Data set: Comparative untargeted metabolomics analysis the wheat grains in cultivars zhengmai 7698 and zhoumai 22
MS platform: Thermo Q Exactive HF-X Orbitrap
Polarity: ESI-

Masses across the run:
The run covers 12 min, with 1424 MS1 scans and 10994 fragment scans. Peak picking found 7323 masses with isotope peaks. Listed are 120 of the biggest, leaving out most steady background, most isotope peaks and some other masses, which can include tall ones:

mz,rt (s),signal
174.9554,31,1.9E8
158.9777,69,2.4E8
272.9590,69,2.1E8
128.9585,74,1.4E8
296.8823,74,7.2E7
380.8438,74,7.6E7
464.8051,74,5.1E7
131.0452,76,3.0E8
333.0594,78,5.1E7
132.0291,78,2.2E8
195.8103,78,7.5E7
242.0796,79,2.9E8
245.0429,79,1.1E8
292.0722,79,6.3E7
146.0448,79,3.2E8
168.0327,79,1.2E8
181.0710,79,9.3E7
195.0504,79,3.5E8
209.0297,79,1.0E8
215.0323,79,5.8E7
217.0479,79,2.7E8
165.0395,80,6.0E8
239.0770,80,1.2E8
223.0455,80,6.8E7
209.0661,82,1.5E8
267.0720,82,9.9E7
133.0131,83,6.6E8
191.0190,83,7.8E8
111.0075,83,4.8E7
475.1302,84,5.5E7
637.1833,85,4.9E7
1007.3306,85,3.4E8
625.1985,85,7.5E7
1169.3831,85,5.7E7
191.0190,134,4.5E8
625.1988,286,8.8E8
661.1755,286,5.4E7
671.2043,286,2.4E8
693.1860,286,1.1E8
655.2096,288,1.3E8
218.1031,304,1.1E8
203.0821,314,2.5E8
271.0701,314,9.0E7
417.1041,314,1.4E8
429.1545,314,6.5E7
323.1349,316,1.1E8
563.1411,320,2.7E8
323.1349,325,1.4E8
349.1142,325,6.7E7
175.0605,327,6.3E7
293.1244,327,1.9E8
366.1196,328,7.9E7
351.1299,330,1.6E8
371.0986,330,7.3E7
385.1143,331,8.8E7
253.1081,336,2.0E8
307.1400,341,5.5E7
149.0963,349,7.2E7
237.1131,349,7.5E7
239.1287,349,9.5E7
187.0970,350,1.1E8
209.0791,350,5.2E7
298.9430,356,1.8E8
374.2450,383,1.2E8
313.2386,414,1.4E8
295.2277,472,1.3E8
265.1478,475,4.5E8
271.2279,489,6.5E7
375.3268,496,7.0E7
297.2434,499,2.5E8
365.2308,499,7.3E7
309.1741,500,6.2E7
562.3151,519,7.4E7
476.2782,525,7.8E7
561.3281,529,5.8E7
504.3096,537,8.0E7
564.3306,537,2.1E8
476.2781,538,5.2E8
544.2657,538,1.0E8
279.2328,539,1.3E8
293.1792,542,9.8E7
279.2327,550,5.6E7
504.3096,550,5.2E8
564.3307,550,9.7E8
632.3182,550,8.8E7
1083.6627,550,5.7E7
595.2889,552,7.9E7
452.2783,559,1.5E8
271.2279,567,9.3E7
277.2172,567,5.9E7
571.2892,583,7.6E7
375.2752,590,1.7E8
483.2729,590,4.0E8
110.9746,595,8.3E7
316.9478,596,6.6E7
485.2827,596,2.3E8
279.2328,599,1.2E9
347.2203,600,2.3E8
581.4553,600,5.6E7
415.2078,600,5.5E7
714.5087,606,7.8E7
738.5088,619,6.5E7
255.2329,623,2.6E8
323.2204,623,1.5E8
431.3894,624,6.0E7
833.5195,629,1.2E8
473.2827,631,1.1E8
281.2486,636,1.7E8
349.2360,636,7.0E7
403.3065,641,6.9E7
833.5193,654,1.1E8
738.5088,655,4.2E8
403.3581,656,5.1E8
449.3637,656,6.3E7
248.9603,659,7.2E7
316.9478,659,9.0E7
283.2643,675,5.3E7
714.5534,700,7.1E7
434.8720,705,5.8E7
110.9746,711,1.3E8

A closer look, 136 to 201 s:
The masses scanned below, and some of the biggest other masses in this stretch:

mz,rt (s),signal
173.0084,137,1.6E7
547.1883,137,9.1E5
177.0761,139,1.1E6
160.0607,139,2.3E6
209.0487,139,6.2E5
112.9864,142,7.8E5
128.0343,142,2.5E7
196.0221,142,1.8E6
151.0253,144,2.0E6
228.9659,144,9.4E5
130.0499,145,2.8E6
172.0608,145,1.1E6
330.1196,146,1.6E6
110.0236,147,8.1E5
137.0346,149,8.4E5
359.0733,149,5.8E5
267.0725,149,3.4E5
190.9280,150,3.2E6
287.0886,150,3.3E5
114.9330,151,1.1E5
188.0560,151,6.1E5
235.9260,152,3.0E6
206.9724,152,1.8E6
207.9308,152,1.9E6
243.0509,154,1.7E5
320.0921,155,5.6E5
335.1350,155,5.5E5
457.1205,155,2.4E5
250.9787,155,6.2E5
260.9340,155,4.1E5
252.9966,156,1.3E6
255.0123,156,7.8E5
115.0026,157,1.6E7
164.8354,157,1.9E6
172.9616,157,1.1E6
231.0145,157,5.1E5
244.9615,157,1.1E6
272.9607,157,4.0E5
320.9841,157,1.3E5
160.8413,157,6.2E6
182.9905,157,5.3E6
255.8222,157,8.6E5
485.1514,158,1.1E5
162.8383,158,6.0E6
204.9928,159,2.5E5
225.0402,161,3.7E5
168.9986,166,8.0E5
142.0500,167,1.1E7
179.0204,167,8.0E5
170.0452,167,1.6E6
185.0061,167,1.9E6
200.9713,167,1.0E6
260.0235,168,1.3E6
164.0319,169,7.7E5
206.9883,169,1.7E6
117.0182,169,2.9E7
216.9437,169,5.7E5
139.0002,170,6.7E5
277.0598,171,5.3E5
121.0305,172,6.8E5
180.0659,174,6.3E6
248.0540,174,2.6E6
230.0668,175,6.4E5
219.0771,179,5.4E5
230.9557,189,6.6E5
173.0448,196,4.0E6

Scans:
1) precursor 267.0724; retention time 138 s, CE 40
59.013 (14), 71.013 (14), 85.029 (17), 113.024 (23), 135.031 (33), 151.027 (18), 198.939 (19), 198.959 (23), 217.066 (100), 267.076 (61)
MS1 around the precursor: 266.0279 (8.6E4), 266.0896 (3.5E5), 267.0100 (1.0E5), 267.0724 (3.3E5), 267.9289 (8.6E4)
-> Unknown.

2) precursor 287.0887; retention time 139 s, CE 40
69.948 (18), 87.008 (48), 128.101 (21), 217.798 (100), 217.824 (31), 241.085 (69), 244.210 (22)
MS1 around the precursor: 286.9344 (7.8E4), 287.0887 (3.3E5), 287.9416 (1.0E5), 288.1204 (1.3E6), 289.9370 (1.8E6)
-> Tentative composition C11H15N2O7-. This scan alone may not settle the call. Much of the strong signal is not assigned to this ion.

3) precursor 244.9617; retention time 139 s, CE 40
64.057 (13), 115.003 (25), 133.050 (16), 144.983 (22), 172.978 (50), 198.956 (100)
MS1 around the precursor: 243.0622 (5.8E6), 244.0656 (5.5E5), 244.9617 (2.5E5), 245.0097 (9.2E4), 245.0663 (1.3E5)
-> Likely inorganic or metal-containing ion. Estimated probability 0.80. The spectrum may be mixed.

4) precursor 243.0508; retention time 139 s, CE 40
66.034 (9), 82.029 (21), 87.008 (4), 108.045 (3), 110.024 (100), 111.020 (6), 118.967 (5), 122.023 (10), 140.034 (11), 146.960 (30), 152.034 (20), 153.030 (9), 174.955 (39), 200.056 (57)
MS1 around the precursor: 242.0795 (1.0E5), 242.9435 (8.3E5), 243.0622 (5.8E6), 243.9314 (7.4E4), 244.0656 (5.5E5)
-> Tentative composition C10H11O7-. Another ion of the same compound would help confirm this. Much of the strong signal is not assigned to this ion. The spectrum may be mixed.

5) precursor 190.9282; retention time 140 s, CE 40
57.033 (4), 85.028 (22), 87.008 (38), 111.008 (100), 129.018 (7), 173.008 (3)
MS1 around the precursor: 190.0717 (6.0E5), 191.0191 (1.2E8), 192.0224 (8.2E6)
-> Unknown. The spectrum may be mixed.

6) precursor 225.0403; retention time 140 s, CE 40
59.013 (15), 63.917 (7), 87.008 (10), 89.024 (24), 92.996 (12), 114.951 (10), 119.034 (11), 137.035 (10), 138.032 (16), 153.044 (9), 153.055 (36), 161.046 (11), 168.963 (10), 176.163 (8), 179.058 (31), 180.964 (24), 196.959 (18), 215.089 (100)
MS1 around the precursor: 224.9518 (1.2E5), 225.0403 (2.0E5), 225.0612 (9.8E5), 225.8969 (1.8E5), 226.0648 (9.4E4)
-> Tentative composition C10H9O6-. Much of the strong signal is not assigned to this ion. The spectrum may be mixed.

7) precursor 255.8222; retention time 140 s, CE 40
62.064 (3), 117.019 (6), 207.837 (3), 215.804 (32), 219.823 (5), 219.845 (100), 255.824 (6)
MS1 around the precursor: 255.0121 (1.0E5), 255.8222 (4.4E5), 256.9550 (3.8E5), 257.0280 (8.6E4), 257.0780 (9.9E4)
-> Likely inorganic or metal-containing ion. Estimated probability 0.65.

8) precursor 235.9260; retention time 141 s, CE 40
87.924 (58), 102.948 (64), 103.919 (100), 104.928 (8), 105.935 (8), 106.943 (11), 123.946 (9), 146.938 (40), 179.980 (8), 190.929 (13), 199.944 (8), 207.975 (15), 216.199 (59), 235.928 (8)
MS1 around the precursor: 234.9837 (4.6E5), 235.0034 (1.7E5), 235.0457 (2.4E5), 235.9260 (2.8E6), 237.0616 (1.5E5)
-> Likely inorganic or metal-containing ion. Estimated probability 0.80.

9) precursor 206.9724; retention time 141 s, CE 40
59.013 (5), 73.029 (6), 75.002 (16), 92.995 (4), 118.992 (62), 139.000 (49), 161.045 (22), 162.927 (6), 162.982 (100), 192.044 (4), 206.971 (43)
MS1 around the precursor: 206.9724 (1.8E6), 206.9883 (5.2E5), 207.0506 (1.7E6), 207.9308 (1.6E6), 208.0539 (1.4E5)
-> Losses from the precursor: CO2 to 162.982. The spectrum may be mixed.

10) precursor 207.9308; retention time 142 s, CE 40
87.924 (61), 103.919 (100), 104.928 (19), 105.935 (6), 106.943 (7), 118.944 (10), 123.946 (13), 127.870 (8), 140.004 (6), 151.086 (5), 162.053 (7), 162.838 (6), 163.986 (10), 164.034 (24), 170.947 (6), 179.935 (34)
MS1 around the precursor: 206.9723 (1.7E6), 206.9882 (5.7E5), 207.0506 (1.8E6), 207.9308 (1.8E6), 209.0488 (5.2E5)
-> Likely inorganic or metal-containing ion. Estimated probability 0.80.

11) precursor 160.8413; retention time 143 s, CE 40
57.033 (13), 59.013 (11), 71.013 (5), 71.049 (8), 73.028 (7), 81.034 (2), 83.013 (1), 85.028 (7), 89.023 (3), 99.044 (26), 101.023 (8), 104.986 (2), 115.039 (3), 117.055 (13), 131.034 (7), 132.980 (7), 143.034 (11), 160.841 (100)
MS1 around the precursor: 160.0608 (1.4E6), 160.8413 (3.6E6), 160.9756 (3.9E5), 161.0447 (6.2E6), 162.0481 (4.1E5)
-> No annotation. The spectrum may be mixed.

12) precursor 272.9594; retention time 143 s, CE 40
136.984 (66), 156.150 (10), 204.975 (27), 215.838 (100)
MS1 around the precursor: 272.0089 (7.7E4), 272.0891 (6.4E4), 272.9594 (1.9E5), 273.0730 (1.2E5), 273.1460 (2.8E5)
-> Likely inorganic or metal-containing ion. Estimated probability 0.65. The spectrum may be mixed.

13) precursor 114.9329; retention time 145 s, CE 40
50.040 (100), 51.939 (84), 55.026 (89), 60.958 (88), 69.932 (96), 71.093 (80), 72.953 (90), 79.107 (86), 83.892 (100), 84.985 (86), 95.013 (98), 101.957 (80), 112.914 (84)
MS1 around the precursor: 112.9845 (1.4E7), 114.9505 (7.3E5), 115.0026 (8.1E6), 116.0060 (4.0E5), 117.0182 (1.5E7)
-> Likely inorganic or metal-containing ion. Estimated probability 0.65. The spectrum may be mixed.

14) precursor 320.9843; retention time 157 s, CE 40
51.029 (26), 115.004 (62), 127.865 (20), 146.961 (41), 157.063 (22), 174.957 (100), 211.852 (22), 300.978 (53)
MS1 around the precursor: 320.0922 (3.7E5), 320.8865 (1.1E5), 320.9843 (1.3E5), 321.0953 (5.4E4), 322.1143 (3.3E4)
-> Likely inorganic or metal-containing ion. Estimated probability 0.65. The spectrum may be mixed.

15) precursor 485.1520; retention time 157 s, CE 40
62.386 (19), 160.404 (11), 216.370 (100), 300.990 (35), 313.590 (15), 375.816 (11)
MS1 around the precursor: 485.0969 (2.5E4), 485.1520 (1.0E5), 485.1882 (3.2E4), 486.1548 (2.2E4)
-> Tentative composition C18H29O15-. This scan alone may not settle the call. Much of the strong signal is not assigned to this ion.

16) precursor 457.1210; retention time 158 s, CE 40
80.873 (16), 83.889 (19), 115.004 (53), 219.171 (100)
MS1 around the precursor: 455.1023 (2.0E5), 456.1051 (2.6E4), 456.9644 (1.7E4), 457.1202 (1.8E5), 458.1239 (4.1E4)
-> The ion is C16H25O15-. This scan alone may not settle the call. Much of the strong signal is not assigned to this ion.

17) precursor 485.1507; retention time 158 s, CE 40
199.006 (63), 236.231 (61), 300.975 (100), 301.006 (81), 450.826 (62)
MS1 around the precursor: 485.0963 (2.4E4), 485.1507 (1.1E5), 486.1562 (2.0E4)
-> Tentative composition C18H29O15-. This scan alone may not settle the call. Much of the strong signal is not assigned to this ion.

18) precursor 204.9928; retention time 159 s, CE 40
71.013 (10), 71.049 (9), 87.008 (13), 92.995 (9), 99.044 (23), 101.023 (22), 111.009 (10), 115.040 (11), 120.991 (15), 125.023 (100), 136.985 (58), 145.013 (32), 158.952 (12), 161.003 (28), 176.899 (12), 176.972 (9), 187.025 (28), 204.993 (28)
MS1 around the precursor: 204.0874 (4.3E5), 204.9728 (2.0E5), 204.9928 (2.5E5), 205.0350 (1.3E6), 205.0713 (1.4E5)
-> No annotation. The spectrum may be mixed.

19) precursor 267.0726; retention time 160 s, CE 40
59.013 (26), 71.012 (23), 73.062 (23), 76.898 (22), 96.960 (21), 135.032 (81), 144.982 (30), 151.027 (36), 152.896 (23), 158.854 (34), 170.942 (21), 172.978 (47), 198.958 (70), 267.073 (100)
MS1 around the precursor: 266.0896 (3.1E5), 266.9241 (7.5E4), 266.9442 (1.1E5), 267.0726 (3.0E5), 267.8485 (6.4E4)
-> Tentative composition C10H11N4O5-. Much of the strong signal is not assigned to this ion. The spectrum may be mixed.

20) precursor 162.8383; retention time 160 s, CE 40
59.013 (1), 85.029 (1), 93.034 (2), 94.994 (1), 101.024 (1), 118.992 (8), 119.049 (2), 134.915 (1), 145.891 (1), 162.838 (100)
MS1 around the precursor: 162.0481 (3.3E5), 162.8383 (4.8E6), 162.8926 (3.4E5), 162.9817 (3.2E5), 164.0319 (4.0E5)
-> Unassigned.

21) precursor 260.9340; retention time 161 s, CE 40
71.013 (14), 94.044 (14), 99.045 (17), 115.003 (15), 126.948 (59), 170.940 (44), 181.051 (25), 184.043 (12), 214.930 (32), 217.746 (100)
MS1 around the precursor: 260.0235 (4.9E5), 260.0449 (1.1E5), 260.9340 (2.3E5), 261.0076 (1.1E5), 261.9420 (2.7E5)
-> Likely inorganic or metal-containing ion. This scan alone may not settle the call. Estimated probability 0.78. The spectrum may be mixed.

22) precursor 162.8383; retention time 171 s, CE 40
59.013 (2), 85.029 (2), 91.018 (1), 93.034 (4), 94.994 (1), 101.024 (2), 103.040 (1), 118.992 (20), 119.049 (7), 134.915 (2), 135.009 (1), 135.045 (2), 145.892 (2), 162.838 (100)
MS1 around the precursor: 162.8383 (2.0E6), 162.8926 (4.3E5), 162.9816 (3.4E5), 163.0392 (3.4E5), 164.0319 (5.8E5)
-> No annotation.

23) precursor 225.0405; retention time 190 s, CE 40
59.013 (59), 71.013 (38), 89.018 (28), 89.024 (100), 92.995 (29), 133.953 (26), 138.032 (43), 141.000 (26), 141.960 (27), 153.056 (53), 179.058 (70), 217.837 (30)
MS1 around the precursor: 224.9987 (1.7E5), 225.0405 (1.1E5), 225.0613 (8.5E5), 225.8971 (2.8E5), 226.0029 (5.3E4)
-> The ion is C10H9O6-. This scan alone may not settle the call. The spectrum may be mixed.

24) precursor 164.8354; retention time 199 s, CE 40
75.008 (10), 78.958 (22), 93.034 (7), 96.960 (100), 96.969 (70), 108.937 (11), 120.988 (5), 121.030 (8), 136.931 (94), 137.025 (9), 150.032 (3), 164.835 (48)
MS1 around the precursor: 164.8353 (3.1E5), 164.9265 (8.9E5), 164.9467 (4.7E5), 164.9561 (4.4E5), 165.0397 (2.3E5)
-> Likely inorganic or metal-containing ion. Estimated probability 0.80. The spectrum may be mixed.

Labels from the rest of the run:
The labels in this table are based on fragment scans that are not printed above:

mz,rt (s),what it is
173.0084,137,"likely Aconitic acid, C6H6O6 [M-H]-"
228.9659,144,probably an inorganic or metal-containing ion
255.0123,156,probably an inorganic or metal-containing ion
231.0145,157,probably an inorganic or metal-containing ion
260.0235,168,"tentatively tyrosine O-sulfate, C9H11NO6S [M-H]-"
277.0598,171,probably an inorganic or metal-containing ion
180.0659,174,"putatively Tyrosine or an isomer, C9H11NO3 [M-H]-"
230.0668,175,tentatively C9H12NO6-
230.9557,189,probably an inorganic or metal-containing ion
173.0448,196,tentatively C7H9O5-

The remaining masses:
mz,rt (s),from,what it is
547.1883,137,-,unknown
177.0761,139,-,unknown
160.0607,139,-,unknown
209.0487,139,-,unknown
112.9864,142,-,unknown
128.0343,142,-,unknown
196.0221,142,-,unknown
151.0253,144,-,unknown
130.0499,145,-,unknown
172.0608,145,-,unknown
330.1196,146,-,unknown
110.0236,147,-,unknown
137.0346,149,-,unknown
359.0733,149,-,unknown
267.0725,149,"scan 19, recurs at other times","tentatively C10H11N4O5- (the spectrum may be mixed) (perhaps background, or a peak's tail)"
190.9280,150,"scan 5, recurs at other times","unknown (perhaps background, or a peak's tail)"
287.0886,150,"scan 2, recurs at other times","tentatively C11H15N2O7- (the spectrum may be mixed) (perhaps background, or a peak's tail)"
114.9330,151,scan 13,probably an inorganic or metal-containing ion
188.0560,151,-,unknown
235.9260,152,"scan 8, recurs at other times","probably an inorganic or metal-containing ion (perhaps background, or a peak's tail)"
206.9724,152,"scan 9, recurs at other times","unknown (perhaps background, or a peak's tail)"
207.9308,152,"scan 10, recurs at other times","probably an inorganic or metal-containing ion (perhaps background, or a peak's tail)"
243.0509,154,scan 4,tentatively C10H11O7- (the spectrum may be mixed)
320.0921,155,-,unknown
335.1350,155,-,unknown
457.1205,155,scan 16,probably C16H25O15- (the spectrum may be mixed)
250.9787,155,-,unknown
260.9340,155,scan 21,probably an inorganic or metal-containing ion
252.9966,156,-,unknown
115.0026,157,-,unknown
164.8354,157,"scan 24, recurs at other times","probably an inorganic or metal-containing ion (perhaps background, or a peak's tail)"
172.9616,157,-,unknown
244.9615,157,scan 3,probably an inorganic or metal-containing ion
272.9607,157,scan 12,probably an inorganic or metal-containing ion
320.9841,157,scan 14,probably an inorganic or metal-containing ion
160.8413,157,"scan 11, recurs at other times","unknown (perhaps background, or a peak's tail)"
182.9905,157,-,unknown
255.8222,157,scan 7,probably an inorganic or metal-containing ion
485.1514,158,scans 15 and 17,tentatively C18H29O15- (the spectrum may be mixed)
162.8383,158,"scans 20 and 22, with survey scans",probably an isotope peak of 160.8413
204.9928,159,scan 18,unknown
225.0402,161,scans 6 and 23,tentatively C10H9O6- (the spectrum may be mixed)
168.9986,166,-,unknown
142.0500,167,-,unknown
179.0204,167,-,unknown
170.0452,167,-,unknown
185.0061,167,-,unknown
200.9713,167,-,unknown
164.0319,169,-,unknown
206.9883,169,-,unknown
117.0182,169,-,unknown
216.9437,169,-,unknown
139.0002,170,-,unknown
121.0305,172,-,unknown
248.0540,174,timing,probably [M-H+HCOONa]- of the molecule that gives 180.0659 (putatively Tyrosine or an isomer)
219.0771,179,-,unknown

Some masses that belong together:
- At 174 s, 2 masses probably come from one molecule, putatively Tyrosine or an isomer (C9H11NO3): 180.0659 [M-H]- and 248.0540 [M-H+HCOONa]-.